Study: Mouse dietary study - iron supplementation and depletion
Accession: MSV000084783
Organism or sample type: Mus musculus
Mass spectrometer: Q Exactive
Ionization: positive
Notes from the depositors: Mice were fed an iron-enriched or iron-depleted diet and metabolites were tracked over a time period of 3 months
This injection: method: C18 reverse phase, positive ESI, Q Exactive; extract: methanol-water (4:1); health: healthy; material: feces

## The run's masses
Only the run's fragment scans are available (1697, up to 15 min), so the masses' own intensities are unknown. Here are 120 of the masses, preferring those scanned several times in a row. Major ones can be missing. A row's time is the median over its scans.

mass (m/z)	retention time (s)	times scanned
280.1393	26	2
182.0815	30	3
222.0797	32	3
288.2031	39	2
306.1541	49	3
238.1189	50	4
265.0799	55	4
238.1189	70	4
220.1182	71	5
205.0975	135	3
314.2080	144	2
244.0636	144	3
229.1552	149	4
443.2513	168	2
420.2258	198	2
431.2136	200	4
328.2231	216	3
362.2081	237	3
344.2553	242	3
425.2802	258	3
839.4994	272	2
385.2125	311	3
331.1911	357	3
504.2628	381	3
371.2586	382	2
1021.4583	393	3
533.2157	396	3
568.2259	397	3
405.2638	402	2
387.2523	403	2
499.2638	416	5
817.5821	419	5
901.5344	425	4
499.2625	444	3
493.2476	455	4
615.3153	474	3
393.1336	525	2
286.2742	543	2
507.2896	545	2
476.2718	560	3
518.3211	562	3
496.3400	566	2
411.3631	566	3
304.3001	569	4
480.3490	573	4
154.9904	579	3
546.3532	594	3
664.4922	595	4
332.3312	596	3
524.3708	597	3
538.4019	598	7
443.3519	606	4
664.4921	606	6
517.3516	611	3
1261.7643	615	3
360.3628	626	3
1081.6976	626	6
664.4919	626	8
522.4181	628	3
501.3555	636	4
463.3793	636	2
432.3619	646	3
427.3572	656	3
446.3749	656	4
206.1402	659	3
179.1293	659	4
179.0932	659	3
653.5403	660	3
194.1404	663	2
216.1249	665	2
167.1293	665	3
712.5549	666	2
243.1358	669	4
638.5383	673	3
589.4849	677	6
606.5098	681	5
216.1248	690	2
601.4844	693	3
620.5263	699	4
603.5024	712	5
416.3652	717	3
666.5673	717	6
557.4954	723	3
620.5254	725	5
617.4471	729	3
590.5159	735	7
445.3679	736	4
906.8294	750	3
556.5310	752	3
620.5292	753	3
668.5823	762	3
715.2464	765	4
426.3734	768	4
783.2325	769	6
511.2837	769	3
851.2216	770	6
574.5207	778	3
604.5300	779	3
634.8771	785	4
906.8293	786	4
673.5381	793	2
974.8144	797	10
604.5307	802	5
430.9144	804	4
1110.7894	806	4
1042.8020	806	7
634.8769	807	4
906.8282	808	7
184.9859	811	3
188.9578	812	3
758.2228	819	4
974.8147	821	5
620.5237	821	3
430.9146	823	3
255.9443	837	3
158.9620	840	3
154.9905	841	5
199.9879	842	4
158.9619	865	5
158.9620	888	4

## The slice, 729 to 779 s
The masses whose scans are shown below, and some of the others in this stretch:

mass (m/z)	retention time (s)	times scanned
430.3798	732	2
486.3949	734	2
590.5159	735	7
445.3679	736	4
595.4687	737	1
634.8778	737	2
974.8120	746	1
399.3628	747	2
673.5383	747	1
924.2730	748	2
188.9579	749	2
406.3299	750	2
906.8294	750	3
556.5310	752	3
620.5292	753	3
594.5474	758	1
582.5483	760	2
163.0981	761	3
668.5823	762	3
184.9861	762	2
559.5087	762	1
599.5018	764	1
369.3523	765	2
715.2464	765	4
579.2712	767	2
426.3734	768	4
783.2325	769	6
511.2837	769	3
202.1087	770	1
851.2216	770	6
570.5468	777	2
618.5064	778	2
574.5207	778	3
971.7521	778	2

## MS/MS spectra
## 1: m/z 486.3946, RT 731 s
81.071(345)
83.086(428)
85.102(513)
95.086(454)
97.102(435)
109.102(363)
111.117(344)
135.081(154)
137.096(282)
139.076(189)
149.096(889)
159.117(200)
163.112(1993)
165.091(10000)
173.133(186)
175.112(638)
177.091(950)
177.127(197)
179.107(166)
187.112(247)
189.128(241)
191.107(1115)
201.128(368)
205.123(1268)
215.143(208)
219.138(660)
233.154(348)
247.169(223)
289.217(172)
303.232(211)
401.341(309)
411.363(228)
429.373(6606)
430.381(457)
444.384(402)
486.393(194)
Ion formula C31H52NO3+; adduct and structure open. Estimated probability 0.98.
Assigned peaks: 83.086 C6H11+; 85.102 C6H13+; 95.086 C7H11+; 97.102 C7H13+; 149.096 C10H13O+; 163.112 C11H15O+; 165.091 C10H13O2+; 175.112 C12H15O+; 177.091 C11H13O2+; 191.107 C12H15O2+; 205.123 C13H17O2+; 219.138 C14H19O2+; 429.373 C29H49O2+ (C2H3NO lost); 444.384 C29H50NO2+ (C2H2O lost); 486.393 precursor

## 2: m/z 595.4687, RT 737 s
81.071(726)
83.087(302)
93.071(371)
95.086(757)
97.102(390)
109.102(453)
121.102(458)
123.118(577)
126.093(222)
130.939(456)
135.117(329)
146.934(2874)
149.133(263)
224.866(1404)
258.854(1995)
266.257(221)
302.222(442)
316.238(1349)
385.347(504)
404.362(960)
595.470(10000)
Fragments with one fitting formula: 149.133 C11H17+, 135.117 C10H15+, 123.118 C9H15+, 121.102 C9H13+, 109.102 C8H13+, 95.086 C7H11+, 93.071 C7H9+, 81.071 C6H9+. No confident formula. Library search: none.

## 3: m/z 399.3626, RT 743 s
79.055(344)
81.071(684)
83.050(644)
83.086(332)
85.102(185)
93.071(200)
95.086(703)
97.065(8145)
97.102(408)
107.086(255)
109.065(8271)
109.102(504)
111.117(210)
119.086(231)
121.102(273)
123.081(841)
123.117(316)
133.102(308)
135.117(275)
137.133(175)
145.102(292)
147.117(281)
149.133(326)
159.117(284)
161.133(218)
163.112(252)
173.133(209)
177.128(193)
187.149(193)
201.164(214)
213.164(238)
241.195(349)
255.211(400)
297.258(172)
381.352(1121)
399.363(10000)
Ion formula C28H47O+; adduct and structure open. Estimated probability 1.00. Likely class: Steroids and steroid derivatives.
Assigned peaks: 79.055 C6H7+; 81.071 C6H9+; 83.050 C5H7O+; 83.086 C6H11+; 95.086 C7H11+; 97.065 C6H9O+; 97.102 C7H13+; 109.065 C7H9O+; 109.102 C8H13+; 123.081 C8H11O+; 241.195 C18H25+; 255.211 C19H27+; 381.352 C28H45+ (H2O lost); 399.363 precursor

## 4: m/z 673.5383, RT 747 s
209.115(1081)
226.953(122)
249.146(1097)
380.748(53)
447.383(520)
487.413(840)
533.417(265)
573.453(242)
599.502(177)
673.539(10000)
Ion formula probably C40H74NaO6+. Estimated probability 0.66.
Assigned peaks: 209.115 C10H18NaO3+; 249.146 C13H22NaO3+; 487.413 C30H56NaO3+; 533.417 C31H58NaO5+; 673.539 precursor

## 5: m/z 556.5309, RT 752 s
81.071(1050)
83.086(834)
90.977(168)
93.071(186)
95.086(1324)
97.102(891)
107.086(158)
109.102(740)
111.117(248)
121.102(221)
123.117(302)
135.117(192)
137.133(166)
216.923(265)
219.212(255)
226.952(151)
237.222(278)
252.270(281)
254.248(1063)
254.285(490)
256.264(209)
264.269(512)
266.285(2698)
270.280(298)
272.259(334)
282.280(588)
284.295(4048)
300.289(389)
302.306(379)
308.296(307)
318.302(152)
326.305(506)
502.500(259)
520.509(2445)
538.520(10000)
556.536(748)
Lipid Cer 34:0;O3 (C34H69NO4, [M+H]+); chains and positions are not fixed. Estimated probability 0.91.
Assigned peaks: 81.071 C6H9+; 83.086 C6H11+; 95.086 C7H11+; 97.102 C7H13+; 109.102 C8H13+; 254.248 C16H32NO+; 254.285 C17H36N+; 264.269 C18H34N+; 266.285 C18H36N+; 282.280 C18H36NO+; 284.295 C18H38NO+; 326.305 C20H40NO2+; 520.509 C34H66NO2+ (2 H2O lost); 538.520 C34H68NO3+ (H2O lost); 556.536 precursor

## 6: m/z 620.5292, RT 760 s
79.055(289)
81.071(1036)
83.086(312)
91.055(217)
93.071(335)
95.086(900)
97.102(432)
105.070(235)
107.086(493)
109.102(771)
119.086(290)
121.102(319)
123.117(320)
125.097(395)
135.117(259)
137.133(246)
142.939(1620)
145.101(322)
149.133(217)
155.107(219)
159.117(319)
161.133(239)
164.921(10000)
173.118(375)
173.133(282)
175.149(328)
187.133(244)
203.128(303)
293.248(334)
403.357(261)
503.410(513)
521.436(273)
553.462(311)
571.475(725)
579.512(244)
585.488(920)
Fragments with one fitting formula: 109.102 C8H13+, 95.086 C7H11+, 81.071 C6H9+. No confident formula. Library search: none.

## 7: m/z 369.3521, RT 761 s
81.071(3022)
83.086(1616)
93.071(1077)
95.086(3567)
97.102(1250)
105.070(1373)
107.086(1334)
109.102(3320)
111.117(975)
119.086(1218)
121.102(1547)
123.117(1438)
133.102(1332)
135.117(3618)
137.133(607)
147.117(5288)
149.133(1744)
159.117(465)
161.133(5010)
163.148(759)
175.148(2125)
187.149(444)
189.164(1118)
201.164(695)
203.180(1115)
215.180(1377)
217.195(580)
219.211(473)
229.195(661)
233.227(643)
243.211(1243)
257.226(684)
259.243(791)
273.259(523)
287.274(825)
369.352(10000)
Ion formula C27H45+; adduct and structure open. Estimated probability 1.00.
Assigned peaks: 81.071 C6H9+; 83.086 C6H11+; 93.071 C7H9+; 95.086 C7H11+; 97.102 C7H13+; 105.070 C8H9+; 107.086 C8H11+; 109.102 C8H13+; 111.117 C8H15+; 119.086 C9H11+; 121.102 C9H13+; 123.117 C9H15+; 133.102 C10H13+; 135.117 C10H15+; 137.133 C10H17+; 147.117 C11H15+; 149.133 C11H17+; 159.117 C12H15+; 161.133 C12H17+; 163.148 C12H19+; 175.148 C13H19+; 187.149 C14H19+; 189.164 C14H21+; 201.164 C15H21+; 203.180 C15H23+; 215.180 C16H23+; 217.195 C16H25+; 219.211 C16H27+; 229.195 C17H25+; 233.227 C17H29+; 243.211 C18H27+; 257.226 C19H29+; 259.243 C19H31+; 273.259 C20H33+ (C7H12 lost); 287.274 C21H35+ (C6H10 lost); 369.352 precursor

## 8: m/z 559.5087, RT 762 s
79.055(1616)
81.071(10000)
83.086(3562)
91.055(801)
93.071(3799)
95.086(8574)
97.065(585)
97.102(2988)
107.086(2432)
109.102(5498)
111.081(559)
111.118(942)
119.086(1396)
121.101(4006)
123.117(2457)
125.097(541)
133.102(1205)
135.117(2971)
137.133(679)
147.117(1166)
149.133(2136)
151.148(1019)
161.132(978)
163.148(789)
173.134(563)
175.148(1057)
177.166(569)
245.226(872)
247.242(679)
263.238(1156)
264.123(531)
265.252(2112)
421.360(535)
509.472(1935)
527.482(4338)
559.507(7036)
Ion formula probably C37H67O3+. Estimated probability 0.59.
Assigned peaks: 79.055 C6H7+; 81.071 C6H9+; 83.086 C6H11+; 91.055 C7H7+; 93.071 C7H9+; 95.086 C7H11+; 97.065 C6H9O+; 97.102 C7H13+; 107.086 C8H11+; 109.102 C8H13+; 111.081 C7H11O+; 111.118 C8H15+; 119.086 C9H11+; 121.101 C9H13+; 123.117 C9H15+; 125.097 C8H13O+; 133.102 C10H13+; 135.117 C10H15+; 137.133 C10H17+; 147.117 C11H15+; 149.133 C11H17+; 151.148 C11H19+; 161.132 C12H17+; 163.148 C12H19+; 173.134 C13H17+; 175.148 C13H19+; 245.226 C18H29+; 247.242 C18H31+; 263.238 C18H31O+; 265.252 C18H33O+; 509.472 C36H61O+; 527.482 C36H63O2+ (CH4O lost); 559.507 precursor

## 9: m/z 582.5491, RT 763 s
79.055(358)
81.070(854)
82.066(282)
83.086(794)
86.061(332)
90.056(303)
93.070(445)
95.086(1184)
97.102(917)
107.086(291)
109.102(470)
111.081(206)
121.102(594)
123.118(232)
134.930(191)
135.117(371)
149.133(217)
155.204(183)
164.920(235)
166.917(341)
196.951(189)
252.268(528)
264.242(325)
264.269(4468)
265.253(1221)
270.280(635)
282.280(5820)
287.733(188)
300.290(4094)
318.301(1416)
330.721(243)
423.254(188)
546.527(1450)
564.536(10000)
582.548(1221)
Tentatively the lipid Cer 36:1;O3 (C36H71NO4, [M+H]+). Estimated probability 0.55.
Assigned peaks: 81.070 C6H9+; 83.086 C6H11+; 93.070 C7H9+; 95.086 C7H11+; 97.102 C7H13+; 109.102 C8H13+; 121.102 C9H13+; 252.268 C17H34N+; 264.269 C18H34N+; 265.253 C18H33O+; 270.280 C17H36NO+; 282.280 C18H36NO+; 300.290 C18H38NO2+; 318.301 C18H40NO3+; 546.527 C36H68NO2+ (2 H2O lost); 564.536 C36H70NO3+ (H2O lost); 582.548 precursor

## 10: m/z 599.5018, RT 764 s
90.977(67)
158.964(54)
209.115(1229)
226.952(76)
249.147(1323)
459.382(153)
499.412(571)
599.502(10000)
Candidate ion formulas, none certain: C37H68NaO4+ 0.11. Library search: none.

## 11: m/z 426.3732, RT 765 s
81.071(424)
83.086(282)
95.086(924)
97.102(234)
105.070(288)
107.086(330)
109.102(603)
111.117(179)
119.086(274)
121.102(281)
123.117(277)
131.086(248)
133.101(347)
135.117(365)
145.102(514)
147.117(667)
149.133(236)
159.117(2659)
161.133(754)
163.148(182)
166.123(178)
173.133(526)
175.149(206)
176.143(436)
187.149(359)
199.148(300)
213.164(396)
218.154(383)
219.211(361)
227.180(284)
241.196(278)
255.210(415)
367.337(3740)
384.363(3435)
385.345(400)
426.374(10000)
Ion formula probably C29H48NO+. Estimated probability 0.76.
Assigned peaks: 81.071 C6H9+; 83.086 C6H11+; 95.086 C7H11+; 97.102 C7H13+; 105.070 C8H9+; 107.086 C8H11+; 109.102 C8H13+; 111.117 C8H15+; 119.086 C9H11+; 121.102 C9H13+; 123.117 C9H15+; 131.086 C10H11+; 133.101 C10H13+; 135.117 C10H15+; 145.102 C11H13+; 147.117 C11H15+; 149.133 C11H17+; 159.117 C12H15+; 161.133 C12H17+; 163.148 C12H19+; 166.123 C10H16NO+; 173.133 C13H17+; 175.149 C13H19+; 176.143 C12H18N+; 187.149 C14H19+; 199.148 C15H19+; 213.164 C16H21+; 218.154 C14H20NO+; 219.211 C16H27+; 227.180 C17H23+; 241.196 C18H25+; 255.210 C19H27+; 367.337 C27H43+ (C2H5NO lost); 384.363 C27H46N+ (C2H2O lost); 426.374 precursor
Structure candidates, most likely first: CC(=O)NC1CCC2(C)C(=CC=C3C2CCC2(C)C3CCC2C(C)CCCC(C)C)C1 as [M+H]+ (0.07); CC(=O)NC1CC2C3CCC(C(C)CCCC(C)C)C3(C)CCC2C2(C)CCC(O)CC12O as [M+H-2H2O]+ (0.04); none of these (0.89)

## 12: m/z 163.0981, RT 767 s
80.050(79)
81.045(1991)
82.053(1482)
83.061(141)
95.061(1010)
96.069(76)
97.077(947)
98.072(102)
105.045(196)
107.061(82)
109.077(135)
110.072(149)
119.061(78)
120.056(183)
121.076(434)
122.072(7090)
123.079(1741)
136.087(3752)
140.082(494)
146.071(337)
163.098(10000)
Ion formula C8H11N4+; adduct and structure open. Estimated probability 1.00.
Assigned peaks: 81.045 C4H5N2+ (C4H6N2 lost); 95.061 C5H7N2+ (C3H4N2 lost); 97.077 C5H9N2+ (C3H2N2 lost); 121.076 C7H9N2+ (CH2N2 lost); 122.072 C6H8N3+ (C2H3N lost); 123.079 C6H9N3+•; 136.087 C7H10N3+ (HCN lost); 146.071 C8H8N3+ (NH3 lost); 163.098 precursor

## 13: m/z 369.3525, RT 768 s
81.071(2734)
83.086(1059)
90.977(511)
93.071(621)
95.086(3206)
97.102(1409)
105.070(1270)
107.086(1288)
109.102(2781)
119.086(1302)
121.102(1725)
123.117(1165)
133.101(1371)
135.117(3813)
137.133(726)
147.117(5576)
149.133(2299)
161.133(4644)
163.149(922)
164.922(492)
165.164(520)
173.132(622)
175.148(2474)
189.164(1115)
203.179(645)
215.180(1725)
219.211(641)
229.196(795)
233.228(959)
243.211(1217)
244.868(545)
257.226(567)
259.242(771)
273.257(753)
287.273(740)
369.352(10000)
Ion formula C27H45+; adduct and structure open. Estimated probability 1.00.
Assigned peaks: 81.071 C6H9+; 83.086 C6H11+; 93.071 C7H9+; 95.086 C7H11+; 97.102 C7H13+; 105.070 C8H9+; 107.086 C8H11+; 109.102 C8H13+; 119.086 C9H11+; 121.102 C9H13+; 123.117 C9H15+; 133.101 C10H13+; 135.117 C10H15+; 137.133 C10H17+; 147.117 C11H15+; 149.133 C11H17+; 161.133 C12H17+; 163.149 C12H19+; 165.164 C12H21+; 173.132 C13H17+; 175.148 C13H19+; 189.164 C14H21+; 203.179 C15H23+; 215.180 C16H23+; 219.211 C16H27+; 229.196 C17H25+; 233.228 C17H29+; 243.211 C18H27+; 257.226 C19H29+; 259.242 C19H31+; 273.257 C20H33+ (C7H12 lost); 287.273 C21H35+ (C6H10 lost); 369.352 precursor

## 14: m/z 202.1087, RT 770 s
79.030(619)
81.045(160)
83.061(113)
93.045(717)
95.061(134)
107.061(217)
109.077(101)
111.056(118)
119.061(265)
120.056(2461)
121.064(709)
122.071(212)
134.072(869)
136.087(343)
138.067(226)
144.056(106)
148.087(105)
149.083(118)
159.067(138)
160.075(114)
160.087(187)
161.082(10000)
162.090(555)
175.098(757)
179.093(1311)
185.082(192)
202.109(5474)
Ion formula C10H12N5+; adduct and structure open. Estimated probability 0.99.
Assigned peaks: 79.030 C4H3N2+; 93.045 C5H5N2+; 120.056 C6H6N3+ (C4H6N2 lost); 134.072 C7H8N3+ (C3H4N2 lost); 161.082 C8H9N4+ (C2H3N lost); 175.098 C9H11N4+ (HCN lost); 202.109 precursor

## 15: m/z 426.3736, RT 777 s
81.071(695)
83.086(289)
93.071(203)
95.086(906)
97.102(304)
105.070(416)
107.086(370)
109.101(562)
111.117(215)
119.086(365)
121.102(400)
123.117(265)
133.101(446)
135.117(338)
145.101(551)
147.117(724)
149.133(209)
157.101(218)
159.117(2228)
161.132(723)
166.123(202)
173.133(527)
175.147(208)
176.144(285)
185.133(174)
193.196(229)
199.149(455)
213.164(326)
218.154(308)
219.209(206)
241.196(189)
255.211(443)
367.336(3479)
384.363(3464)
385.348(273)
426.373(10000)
Ion formula probably C29H48NO+. Estimated probability 0.76.
Assigned peaks: 81.071 C6H9+; 83.086 C6H11+; 93.071 C7H9+; 95.086 C7H11+; 97.102 C7H13+; 105.070 C8H9+; 107.086 C8H11+; 109.101 C8H13+; 111.117 C8H15+; 119.086 C9H11+; 121.102 C9H13+; 123.117 C9H15+; 133.101 C10H13+; 135.117 C10H15+; 145.101 C11H13+; 147.117 C11H15+; 149.133 C11H17+; 157.101 C12H13+; 159.117 C12H15+; 161.132 C12H17+; 166.123 C10H16NO+; 173.133 C13H17+; 176.144 C12H18N+; 185.133 C14H17+; 193.196 C14H25+; 199.149 C15H19+; 213.164 C16H21+; 218.154 C14H20NO+; 241.196 C18H25+; 255.211 C19H27+; 367.336 C27H43+ (C2H5NO lost); 384.363 C27H46N+ (C2H2O lost); 385.348 C27H45O+ (C2H3N lost); 426.373 precursor
Structure candidates, most likely first: CC(=O)NC1CCC2(C)C(=CC=C3C2CCC2(C)C3CCC2C(C)CCCC(C)C)C1 as [M+H]+ (0.07); CC(=O)NC1CC2C3CCC(C(C)CCCC(C)C)C3(C)CCC2C2(C)CCC(O)CC12O as [M+H-2H2O]+ (0.04); none of these (0.89)

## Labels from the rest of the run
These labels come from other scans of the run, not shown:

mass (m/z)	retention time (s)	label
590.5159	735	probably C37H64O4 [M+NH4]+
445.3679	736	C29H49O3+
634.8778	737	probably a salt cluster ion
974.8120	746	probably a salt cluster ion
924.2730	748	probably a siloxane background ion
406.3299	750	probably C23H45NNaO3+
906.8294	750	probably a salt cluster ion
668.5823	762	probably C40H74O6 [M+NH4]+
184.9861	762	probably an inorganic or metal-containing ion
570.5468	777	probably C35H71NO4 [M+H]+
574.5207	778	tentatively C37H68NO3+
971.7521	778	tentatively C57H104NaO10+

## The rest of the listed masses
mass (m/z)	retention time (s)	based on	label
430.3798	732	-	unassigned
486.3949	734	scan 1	C31H52NO3+
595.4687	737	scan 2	unassigned
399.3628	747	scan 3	C28H47O+
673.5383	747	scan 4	tentatively C40H74NaO6+
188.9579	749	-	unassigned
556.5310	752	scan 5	Cer 34:0;O3, C34H69NO4 [M+H]+
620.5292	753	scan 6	unassigned
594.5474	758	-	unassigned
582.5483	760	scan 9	tentatively Cer 36:1;O3, C36H71NO4 [M+H]+
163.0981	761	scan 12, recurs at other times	C8H11N4+ (perhaps background, or a peak's tail)
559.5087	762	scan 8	tentatively C37H67O3+
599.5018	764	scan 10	unassigned
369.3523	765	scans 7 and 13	C27H45+
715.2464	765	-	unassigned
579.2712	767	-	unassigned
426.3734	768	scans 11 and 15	tentatively C29H48NO+
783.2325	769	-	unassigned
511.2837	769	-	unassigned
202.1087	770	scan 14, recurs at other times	C10H12N5+ (perhaps background, or a peak's tail)
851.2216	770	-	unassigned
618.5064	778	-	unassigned